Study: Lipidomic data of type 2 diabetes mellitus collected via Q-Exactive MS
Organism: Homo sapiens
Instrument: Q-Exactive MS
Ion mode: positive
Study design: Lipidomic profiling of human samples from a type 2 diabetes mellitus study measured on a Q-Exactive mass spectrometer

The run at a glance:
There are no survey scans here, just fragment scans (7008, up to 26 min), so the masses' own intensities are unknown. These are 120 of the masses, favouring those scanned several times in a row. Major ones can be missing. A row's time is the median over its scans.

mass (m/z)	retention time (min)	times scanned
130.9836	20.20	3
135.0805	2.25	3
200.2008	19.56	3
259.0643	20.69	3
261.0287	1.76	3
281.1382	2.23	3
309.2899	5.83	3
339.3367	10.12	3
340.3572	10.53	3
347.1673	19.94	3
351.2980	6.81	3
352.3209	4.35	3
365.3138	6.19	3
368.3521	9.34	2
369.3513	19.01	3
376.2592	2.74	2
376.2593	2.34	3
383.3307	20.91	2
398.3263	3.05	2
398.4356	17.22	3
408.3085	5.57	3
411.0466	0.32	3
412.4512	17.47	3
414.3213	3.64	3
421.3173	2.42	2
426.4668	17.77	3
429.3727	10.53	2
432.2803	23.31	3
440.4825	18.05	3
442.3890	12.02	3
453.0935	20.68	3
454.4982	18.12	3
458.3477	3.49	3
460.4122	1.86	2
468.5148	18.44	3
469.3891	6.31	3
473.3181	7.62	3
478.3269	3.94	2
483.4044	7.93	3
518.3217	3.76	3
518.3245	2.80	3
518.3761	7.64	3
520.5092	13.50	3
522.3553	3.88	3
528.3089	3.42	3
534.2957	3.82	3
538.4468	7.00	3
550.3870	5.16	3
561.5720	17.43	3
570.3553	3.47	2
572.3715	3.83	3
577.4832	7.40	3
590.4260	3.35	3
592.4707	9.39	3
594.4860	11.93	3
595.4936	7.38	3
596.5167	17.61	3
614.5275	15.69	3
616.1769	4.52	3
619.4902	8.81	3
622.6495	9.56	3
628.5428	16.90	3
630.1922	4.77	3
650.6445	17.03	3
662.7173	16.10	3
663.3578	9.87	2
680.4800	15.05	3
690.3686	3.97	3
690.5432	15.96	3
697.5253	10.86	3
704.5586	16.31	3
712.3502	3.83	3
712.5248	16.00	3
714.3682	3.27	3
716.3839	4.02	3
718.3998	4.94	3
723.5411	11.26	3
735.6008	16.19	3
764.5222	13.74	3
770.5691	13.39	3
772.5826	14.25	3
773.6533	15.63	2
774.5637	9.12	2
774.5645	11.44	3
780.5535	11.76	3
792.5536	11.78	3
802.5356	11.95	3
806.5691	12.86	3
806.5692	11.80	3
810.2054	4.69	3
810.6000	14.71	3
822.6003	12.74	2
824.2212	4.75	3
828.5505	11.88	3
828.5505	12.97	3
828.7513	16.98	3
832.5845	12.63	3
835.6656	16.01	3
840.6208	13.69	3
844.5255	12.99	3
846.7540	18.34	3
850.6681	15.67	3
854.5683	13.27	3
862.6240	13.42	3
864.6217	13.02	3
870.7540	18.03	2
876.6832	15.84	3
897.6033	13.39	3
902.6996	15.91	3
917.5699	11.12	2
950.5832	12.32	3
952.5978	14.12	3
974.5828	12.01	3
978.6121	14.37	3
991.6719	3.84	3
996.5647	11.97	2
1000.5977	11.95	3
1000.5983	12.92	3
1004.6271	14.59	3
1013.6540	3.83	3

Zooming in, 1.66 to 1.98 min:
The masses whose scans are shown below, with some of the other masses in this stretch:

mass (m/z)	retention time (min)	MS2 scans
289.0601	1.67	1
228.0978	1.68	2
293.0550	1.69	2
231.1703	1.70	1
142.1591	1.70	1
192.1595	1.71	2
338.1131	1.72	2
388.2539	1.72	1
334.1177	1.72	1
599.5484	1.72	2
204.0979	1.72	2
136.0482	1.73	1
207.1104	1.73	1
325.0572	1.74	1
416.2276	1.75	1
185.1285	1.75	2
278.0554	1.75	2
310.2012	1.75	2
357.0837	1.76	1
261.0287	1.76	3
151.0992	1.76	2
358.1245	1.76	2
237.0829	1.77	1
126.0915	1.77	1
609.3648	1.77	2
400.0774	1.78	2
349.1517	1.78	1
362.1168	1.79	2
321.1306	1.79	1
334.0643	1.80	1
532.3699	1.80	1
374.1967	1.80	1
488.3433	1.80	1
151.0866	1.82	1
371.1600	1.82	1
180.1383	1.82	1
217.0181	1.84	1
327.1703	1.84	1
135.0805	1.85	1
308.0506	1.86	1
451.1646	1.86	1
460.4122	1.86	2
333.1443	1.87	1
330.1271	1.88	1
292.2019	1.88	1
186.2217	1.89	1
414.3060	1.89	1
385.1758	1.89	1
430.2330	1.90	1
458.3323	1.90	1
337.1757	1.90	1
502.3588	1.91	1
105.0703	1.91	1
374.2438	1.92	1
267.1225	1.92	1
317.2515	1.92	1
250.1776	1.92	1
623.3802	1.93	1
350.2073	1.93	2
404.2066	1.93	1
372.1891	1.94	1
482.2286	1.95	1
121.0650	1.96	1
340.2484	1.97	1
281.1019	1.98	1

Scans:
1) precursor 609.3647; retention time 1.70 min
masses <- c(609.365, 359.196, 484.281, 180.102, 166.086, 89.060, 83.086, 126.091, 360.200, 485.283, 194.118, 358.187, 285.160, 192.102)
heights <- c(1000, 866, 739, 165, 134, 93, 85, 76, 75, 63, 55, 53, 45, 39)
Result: Likely formula C34H48N4O6 ([M+H]+, ion C34H49N4O6+).
Assigned peaks:
- 609.365 C34H49N4O6+ precursor
- 484.281 C27H38N3O5+
- 194.118 C11H16NO2+
- 192.102 C11H14NO2+
- 180.102 C10H14NO2+
- 166.086 C9H12NO2+
- 126.091 C7H12NO+
- 83.086 C6H11+
Structure candidates for C34H48N4O6 [M+H]+, most likely first:
- 0.16 CCC1C(=O)NC(C(C)C2=NC(=Cc3[nH]c(CC4NC(=O)C(C)C4CC)c(C)c3CCC(=O)O)C(CCC(=O)O)=C2C)C1C
- 0.04 CCC1=C(C)C(Cc2[nH]c(CC3N=C(CC4NC(=O)C(C)C4CC)C(C)=C3CCC(=O)O)c(CCC(=O)OC)c2C)NC1=O (in silico)
- 0.80 other

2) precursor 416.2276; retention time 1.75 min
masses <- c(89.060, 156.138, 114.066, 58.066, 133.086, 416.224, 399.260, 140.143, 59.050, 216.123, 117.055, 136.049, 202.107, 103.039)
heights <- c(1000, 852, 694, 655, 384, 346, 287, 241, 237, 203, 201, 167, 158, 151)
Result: Fragments with one fitting formula: 140.143 C9H18N+, 133.086 C6H13O3+, 117.055 C5H9O3+, 114.066 C4H8N3O+, 103.039 C4H7O3+, 89.060 C4H9O2+.

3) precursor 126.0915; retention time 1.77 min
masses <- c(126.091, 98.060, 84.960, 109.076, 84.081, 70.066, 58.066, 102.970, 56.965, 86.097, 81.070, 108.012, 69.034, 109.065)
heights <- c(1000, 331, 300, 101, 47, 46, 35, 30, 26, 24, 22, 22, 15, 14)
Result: Ion formula C7H12NO+; adduct and structure open. May be an in-source fragment.
Assigned peaks:
- 126.091 C7H12NO+ precursor
- 109.065 C7H9O+
- 98.060 C5H8NO+
- 84.081 C5H10N+
- 81.070 C6H9+
- 70.066 C4H8N+
- 69.034 C4H5O+
- 58.066 C3H8N+

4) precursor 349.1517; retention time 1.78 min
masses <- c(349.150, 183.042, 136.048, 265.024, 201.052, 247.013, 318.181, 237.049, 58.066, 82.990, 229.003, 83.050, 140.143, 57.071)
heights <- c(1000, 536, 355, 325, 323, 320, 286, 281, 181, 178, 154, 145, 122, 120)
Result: Ion formula C19H22N2NaO3+; adduct and structure open. Another ion of the same compound would help confirm this.

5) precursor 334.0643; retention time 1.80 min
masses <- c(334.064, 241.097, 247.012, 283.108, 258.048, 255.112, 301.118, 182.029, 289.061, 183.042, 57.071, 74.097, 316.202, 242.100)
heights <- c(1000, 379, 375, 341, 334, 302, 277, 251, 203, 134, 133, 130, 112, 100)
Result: Fragments with one fitting formula: 74.097 C4H12N+.

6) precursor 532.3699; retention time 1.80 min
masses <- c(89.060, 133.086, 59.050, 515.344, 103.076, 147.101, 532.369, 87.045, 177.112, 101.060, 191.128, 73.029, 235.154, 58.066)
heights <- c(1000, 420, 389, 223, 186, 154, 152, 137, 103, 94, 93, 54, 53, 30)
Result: Likely formula C24H50O11 ([M+NH4]+, ion C24H54NO11+). Class: Organooxygen compounds.
Assigned peaks:
- 532.369 C24H54NO11+ precursor
- 515.344 C24H51O11+
- 235.154 C11H23O5+
- 191.128 C9H19O4+
- 177.112 C8H17O4+
- 147.101 C7H15O3+
- 133.086 C6H13O3+
- 103.076 C5H11O2+
- 101.060 C5H9O2+
- 89.060 C4H9O2+
- 87.045 C4H7O2+
- 73.029 C3H5O2+
- 59.050 C3H7O+
Structure candidates for C24H50O11 [M+NH4]+, most likely first:
- 0.17 COCCOCCOCCOCCOCCOCCOCCOCCOCCOCCOC(C)C
- 0.83 other

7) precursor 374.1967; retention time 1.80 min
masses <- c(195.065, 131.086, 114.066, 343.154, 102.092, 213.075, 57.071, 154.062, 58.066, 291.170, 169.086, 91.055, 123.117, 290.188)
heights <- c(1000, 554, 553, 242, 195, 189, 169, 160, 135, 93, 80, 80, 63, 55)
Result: Tentatively CCC(COC(=O)c1cc(OC)c(OC)c(OC)c1)(NC)c1ccccc1 (C21H27NO5, [M+H]+). Class: Benzene and substituted derivatives.
Assigned peaks:
- 213.075 C10H13O5+
- 195.065 C10H11O4+
- 169.086 C9H13O3+
- 154.062 C8H10O3+•
- 131.086 C10H11+
- 123.117 C9H15+
- 102.092 C5H12NO+
- 91.055 C7H7+
- 58.066 C3H8N+
- 57.071 C4H9+
Structure candidates for C21H27NO5 [M+H]+, most likely first:
- 0.68 CCC(COC(=O)c1cc(OC)c(OC)c(OC)c1)(NC)c1ccccc1
- 0.32 other

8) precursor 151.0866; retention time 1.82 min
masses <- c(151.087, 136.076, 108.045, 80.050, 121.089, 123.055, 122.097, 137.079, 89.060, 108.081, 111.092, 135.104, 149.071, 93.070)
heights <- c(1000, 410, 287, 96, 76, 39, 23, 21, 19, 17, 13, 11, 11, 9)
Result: Ion formula C8H11N2O+; adduct and structure open.

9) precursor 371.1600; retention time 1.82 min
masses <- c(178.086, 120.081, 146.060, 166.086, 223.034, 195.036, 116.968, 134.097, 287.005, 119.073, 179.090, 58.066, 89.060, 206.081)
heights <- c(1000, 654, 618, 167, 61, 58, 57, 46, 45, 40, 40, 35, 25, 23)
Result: [M+H]+ of C20H22N2O5; probably COC(=O)NC(Cc1ccccc1)C(=O)NC(Cc1ccccc1)C(=O)O or a near isomer. Class: Carboxylic acids and derivatives.
Assigned peaks:
- 178.086 C10H12NO2+
- 166.086 C9H12NO2+
- 146.060 C9H8NO+
- 134.097 C9H12N+
- 120.081 C8H10N+

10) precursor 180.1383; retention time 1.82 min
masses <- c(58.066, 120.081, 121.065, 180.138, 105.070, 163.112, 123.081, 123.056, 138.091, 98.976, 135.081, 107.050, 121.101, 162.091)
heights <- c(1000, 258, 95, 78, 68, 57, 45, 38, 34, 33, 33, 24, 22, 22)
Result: Ion formula C11H18NO+; adduct and structure open. Class: Phenol ethers.
Assigned peaks:
- 180.138 C11H18NO+ precursor
- 163.112 C11H15O+
- 123.081 C8H11O+
- 121.065 C8H9O+
- 120.081 C8H10N+
- 105.070 C8H9+
- 58.066 C3H8N+

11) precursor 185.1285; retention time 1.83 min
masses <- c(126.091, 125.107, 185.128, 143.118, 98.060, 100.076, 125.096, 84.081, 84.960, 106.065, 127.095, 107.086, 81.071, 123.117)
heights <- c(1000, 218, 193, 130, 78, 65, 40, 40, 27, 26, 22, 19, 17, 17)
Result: Likely N-[3-(2-oxopyrrolidin-1-yl)propyl]acetamide, CC(=O)NCCCN1CCCC1=O (C9H16N2O2, [M+H]+). Class: Pyrrolidines.
Assigned peaks:
- 185.128 C9H17N2O2+ precursor
- 143.118 C7H15N2O+
- 126.091 C7H12NO+
- 125.107 C7H13N2+
- 125.096 C8H13O+
- 100.076 C5H10NO+
- 98.060 C5H8NO+
Structure candidates for C9H16N2O2 [M+H]+, most likely first:
- 0.76 N-[3-(2-oxopyrrolidin-1-yl)propyl]acetamide, CC(=O)NCCCN1CCCC1=O
- 0.24 other

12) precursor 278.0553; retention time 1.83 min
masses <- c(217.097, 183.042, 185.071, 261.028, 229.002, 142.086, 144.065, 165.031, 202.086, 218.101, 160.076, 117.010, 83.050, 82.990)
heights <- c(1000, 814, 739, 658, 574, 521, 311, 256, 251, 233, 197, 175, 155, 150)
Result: Reads as calcium adduct ion (CaC9H15N2O4Na+).

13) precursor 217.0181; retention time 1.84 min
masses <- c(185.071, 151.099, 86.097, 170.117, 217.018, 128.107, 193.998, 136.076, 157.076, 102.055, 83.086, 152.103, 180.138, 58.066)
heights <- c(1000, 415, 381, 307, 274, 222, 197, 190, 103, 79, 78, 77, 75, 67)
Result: No annotation.

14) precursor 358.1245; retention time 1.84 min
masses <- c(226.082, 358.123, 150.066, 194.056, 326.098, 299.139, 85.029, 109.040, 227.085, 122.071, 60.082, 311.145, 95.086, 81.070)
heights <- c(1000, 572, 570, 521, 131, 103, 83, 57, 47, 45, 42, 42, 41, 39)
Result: Precursor loses C5H8O4 to 226.082. Fragments with one fitting formula: 150.066 C7H8N3O+, 109.040 C5H5N2O+, 85.029 C4H5O2+.

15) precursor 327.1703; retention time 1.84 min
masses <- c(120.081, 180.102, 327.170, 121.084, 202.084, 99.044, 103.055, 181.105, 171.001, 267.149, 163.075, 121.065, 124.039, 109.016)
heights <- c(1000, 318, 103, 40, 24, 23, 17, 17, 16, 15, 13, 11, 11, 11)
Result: [M+H]+ of C19H22N2O3; probably COC(=O)C(Cc1ccccc1)NC(=O)C(N)Cc1ccccc1 or a near isomer. Class: Carboxylic acids and derivatives.
Assigned peaks:
- 327.170 C19H23N2O3+ precursor
- 180.102 C10H14NO2+
- 120.081 C8H10N+

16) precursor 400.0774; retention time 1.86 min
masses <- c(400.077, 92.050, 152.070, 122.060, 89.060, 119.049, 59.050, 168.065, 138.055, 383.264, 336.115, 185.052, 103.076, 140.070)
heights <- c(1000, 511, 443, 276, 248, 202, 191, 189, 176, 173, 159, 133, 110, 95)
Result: Likely COc1ccnc(CS(=O)(=O)c2nc3ccc(OC(F)F)cc3[nH]2)c1OC (C16H15F2N3O5S, [M+H]+). Class: Benzimidazoles.
Assigned peaks:
- 400.077 C16H16F2N3O5S+ precursor
- 152.070 C8H10NO2+
- 140.070 C7H10NO2+
- 138.055 C7H8NO2+
- 122.060 C7H8NO+
- 119.049 C8H7O+
- 103.076 C5H11O2+
- 89.060 C4H9O2+
- 59.050 C3H7O+
Structure candidates for C16H15F2N3O5S [M+H]+, most likely first:
- 0.79 COc1ccnc(CS(=O)(=O)c2nc3ccc(OC(F)F)cc3[nH]2)c1OC
- 0.21 other

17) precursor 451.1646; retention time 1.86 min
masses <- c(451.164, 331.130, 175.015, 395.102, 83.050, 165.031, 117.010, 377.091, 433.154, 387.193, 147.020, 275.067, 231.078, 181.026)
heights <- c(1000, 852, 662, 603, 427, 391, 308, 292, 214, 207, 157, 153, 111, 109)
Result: Best ion formula, uncertain: C19H33O8P2+.
Assigned peaks:
- 451.164 C19H33O8P2+ precursor
- 231.078 C10H16O4P+
- 181.026 C5H10O5P+
- 175.015 C6H8O4P+
- 165.031 C5H10O4P+
- 147.020 C5H8O3P+
- 83.050 C5H7O+

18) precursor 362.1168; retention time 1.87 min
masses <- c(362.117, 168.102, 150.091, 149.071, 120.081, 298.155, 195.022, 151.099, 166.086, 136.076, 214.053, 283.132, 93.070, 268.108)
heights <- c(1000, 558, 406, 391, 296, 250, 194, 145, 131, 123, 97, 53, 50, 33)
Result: Omeprazole sulfone, COc1ccc2nc(S(=O)(=O)Cc3ncc(C)c(OC)c3C)[nH]c2c1; C17H19N3O4S, [M+H]+. No standard was run. Class: Benzimidazoles.
Assigned peaks:
- 362.117 C17H20N3O4S+ precursor
- 195.022 C8H7N2O2S+
- 168.102 C9H14NO2+
- 166.086 C9H12NO2+
- 151.099 C9H13NO+•
- 150.091 C9H12NO+
- 149.071 C8H9N2O+
- 136.076 C8H10NO+
- 120.081 C8H10N+
- 93.070 C7H9+
Structure candidates for C17H19N3O4S [M+H]+, most likely first:
- 0.95 Omeprazole sulfone, COc1ccc2nc(S(=O)(=O)Cc3ncc(C)c(OC)c3C)[nH]c2c1
- 0.05 other

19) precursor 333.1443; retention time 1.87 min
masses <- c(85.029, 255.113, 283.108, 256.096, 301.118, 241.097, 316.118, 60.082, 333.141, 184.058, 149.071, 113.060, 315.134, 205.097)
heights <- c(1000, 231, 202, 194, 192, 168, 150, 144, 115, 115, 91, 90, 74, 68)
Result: Likely formula C17H20N2O5 ([M+H]+, ion C17H21N2O5+).
Assigned peaks:
- 315.134 C17H19N2O4+
- 283.108 C16H15N2O3+
- 205.097 C11H13N2O2+
- 149.071 C8H9N2O+
- 113.060 C6H9O2+
- 85.029 C4H5O2+
- 60.082 C3H10N+

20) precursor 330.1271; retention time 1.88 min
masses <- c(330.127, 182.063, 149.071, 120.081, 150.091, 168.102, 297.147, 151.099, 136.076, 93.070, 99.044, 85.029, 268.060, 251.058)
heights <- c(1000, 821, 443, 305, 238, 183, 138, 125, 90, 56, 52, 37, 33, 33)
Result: Ufiprazole, COc1ccc2nc(SCc3ncc(C)c(OC)c3C)[nH]c2c1; C17H19N3O2S, [M+H]+. No standard was run. Class: Benzimidazoles.
Assigned peaks:
- 330.127 C17H20N3O2S+ precursor
- 297.147 C17H19N3O2+•
- 182.063 C9H12NOS+
- 168.102 C9H14NO2+
- 151.099 C9H13NO+•
- 150.091 C9H12NO+
- 149.071 C8H9N2O+
- 136.076 C8H10NO+
- 120.081 C8H10N+
- 99.044 C5H7O2+
- 93.070 C7H9+
- 85.029 C4H5O2+
Structure candidates for C17H19N3O2S [M+H]+, most likely first:
- 0.97 Ufiprazole, COc1ccc2nc(SCc3ncc(C)c(OC)c3C)[nH]c2c1
- 0.03 other

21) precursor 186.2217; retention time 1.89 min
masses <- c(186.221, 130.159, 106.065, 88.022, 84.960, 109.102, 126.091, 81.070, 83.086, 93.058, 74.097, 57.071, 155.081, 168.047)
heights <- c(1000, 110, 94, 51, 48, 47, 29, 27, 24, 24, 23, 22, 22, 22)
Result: Ion formula C12H28N+; adduct and structure open.

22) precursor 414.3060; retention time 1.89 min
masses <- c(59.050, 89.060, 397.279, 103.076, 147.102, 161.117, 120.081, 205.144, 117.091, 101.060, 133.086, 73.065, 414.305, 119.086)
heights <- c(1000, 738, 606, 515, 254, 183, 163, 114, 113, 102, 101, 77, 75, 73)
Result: Likely formula C19H40O8 ([M+NH4]+, ion C19H44NO8+). Class: Organooxygen compounds.
Assigned peaks:
- 414.305 C19H44NO8+ precursor
- 205.144 C10H21O4+
- 161.117 C8H17O3+
- 147.102 C7H15O3+
- 133.086 C6H13O3+
- 119.086 C9H11+
- 117.091 C6H13O2+
- 103.076 C5H11O2+
- 101.060 C5H9O2+
- 89.060 C4H9O2+
- 73.065 C4H9O+
- 59.050 C3H7O+
Structure candidates for C19H40O8 [M+NH4]+, most likely first:
- 0.23 CCCCOCCOCCOCCOCCOCCOCCOCCOC
- 0.77 other

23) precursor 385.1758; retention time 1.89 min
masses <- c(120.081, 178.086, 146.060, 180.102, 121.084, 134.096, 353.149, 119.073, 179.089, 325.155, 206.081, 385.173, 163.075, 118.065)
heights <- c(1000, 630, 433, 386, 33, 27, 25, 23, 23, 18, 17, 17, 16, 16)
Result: Tentatively COC(=O)NC(Cc1ccccc1)C(=O)NC(Cc1ccccc1)C(=O)OC or a related isomer (C21H24N2O5, [M+H]+). Class: Carboxylic acids and derivatives.
Assigned peaks:
- 385.173 C21H25N2O5+ precursor
- 180.102 C10H14NO2+
- 178.086 C10H12NO2+
- 146.060 C9H8NO+
- 120.081 C8H10N+
Structure candidates for C21H24N2O5 [M+H]+, most likely first:
- 0.33 COC(=O)NC(Cc1ccccc1)C(=O)NC(Cc1ccccc1)C(=O)OC
- 0.04 COC(=O)C(Cc1ccccc1)NC(=O)NC(Cc1ccccc1)C(=O)OC
- 0.63 other

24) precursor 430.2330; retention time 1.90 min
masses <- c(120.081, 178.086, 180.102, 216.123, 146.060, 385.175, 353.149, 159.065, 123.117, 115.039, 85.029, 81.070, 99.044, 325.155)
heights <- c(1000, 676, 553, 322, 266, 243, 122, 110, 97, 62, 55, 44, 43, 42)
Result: Fragments with one fitting formula: 123.117 C9H15+, 120.081 C8H10N+, 115.039 C5H7O3+, 85.029 C4H5O2+.

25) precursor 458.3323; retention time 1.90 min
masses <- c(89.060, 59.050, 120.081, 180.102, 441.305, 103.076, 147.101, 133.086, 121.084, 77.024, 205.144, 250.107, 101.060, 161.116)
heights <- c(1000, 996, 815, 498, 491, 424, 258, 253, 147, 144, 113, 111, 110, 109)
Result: Ion formula C21H48NO9+; adduct and structure open. Class: Organooxygen compounds.
Assigned peaks:
- 205.144 C10H21O4+
- 180.102 C10H14NO2+
- 147.101 C7H15O3+
- 133.086 C6H13O3+
- 103.076 C5H11O2+
- 101.060 C5H9O2+
- 89.060 C4H9O2+
- 77.024 C2H5O3+
- 59.050 C3H7O+

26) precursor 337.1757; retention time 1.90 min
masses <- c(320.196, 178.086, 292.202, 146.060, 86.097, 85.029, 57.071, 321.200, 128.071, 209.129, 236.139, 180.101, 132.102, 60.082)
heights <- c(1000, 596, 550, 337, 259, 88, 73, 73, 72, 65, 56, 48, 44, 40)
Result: Fragments with one fitting formula: 128.071 C6H10NO2+, 86.097 C5H12N+, 85.029 C4H5O2+, 57.071 C4H9+.

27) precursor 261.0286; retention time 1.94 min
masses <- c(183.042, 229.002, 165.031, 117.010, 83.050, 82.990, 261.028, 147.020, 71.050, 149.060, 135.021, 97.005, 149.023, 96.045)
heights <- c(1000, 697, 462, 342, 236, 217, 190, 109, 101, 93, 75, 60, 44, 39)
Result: Reads as calcium adduct ion (CaC8H13O7+).

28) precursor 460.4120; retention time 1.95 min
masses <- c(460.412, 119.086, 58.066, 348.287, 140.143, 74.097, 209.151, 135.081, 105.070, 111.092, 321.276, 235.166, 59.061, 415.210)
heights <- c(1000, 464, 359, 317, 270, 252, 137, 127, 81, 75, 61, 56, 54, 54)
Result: Fragments with one fitting formula: 135.081 C9H11O+, 119.086 C9H11+, 111.092 C6H11N2+, 105.070 C8H9+, 74.097 C4H12N+, 59.061 C2H7N2+.

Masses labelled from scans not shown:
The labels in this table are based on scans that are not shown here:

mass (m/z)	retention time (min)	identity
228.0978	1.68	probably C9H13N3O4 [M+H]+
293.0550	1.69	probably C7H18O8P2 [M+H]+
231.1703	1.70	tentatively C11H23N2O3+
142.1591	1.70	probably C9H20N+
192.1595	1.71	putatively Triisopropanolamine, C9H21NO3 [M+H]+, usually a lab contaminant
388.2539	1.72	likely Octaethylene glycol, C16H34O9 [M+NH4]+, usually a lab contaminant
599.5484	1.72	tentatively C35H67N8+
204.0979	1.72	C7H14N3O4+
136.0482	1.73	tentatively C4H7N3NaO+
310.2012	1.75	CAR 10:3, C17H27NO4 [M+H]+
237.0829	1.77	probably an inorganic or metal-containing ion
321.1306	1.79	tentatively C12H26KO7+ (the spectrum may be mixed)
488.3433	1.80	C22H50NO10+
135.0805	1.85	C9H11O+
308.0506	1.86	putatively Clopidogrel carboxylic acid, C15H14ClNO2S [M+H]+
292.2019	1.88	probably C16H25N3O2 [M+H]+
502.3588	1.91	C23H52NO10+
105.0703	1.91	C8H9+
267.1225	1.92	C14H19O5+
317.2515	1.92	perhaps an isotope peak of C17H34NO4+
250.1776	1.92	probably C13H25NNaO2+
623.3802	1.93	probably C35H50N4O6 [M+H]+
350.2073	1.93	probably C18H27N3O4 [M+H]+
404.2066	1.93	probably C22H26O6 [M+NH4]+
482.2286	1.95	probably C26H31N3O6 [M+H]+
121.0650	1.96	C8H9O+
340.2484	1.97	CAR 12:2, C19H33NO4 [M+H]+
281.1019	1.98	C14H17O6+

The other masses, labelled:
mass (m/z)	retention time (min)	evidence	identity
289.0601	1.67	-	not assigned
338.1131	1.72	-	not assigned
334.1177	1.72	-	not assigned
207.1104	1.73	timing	probably [M+Na]+ of the molecule that gives 185.1285 (likely N-[3-(2-oxopyrrolidin-1-yl)propyl]acetamide)
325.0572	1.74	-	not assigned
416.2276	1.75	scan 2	not assigned
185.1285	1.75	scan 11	likely N-[3-(2-oxopyrrolidin-1-yl)propyl]acetamide, C9H16N2O2 [M+H]+
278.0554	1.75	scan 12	probably a calcium adduct ion
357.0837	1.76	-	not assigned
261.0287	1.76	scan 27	probably a calcium adduct ion
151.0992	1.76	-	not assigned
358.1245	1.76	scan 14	not assigned
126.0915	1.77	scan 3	C7H12NO+
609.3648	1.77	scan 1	probably C34H48N4O6 [M+H]+
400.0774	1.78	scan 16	likely COc1ccnc(CS(=O)(=O)c2nc3ccc(OC(F)F)cc3[nH]2)c1OC, C16H15F2N3O5S [M+H]+
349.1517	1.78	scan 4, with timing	probably [M+Na]+ of the molecule that gives 327.1703 (likely COC(=O)C(Cc1ccccc1)NC(=O)C(N)Cc1ccccc1 or an isomer)
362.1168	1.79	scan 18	Omeprazole sulfone, C17H19N3O4S [M+H]+
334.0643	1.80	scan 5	not assigned
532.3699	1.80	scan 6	probably C24H50O11 [M+NH4]+
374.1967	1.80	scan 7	tentatively CCC(COC(=O)c1cc(OC)c(OC)c(OC)c1)(NC)c1ccccc1, C21H27NO5 [M+H]+
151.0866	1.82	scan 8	probably C8H11N2O+
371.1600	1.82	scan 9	likely COC(=O)NC(Cc1ccccc1)C(=O)NC(Cc1ccccc1)C(=O)O or an isomer, C20H22N2O5 [M+H]+
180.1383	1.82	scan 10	C11H18NO+
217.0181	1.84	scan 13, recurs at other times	not assigned (perhaps background, or a peak's tail)
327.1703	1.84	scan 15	likely COC(=O)C(Cc1ccccc1)NC(=O)C(N)Cc1ccccc1 or an isomer, C19H22N2O3 [M+H]+
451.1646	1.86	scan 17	tentatively C19H33O8P2+
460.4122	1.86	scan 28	not assigned
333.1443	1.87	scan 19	probably C17H20N2O5 [M+H]+
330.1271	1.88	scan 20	Ufiprazole, C17H19N3O2S [M+H]+
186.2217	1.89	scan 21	probably C12H28N+
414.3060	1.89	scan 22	probably C19H40O8 [M+NH4]+
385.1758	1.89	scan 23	tentatively COC(=O)NC(Cc1ccccc1)C(=O)NC(Cc1ccccc1)C(=O)OC or an isomer, C21H24N2O5 [M+H]+
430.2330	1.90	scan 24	not assigned
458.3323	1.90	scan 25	C21H48NO9+
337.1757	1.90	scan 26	not assigned
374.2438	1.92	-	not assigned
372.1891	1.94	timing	probably [M+Na]+ of the molecule that gives 350.2073 (C18H27N3O4)

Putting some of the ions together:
- At 1.75 min, 2 masses probably come from one molecule, likely N-[3-(2-oxopyrrolidin-1-yl)propyl]acetamide (C9H16N2O2): 185.1285 [M+H]+ and 207.1104 [M+Na]+.
- At 1.84 min, 2 masses probably come from one molecule, likely COC(=O)C(Cc1ccccc1)NC(=O)C(N)Cc1ccccc1 or an isomer (C19H22N2O3): 327.1703 [M+H]+ and 349.1517 [M+Na]+.
- At 1.93 min, 2 masses probably come from one molecule, C18H27N3O4: 350.2073 [M+H]+ and 372.1891 [M+Na]+.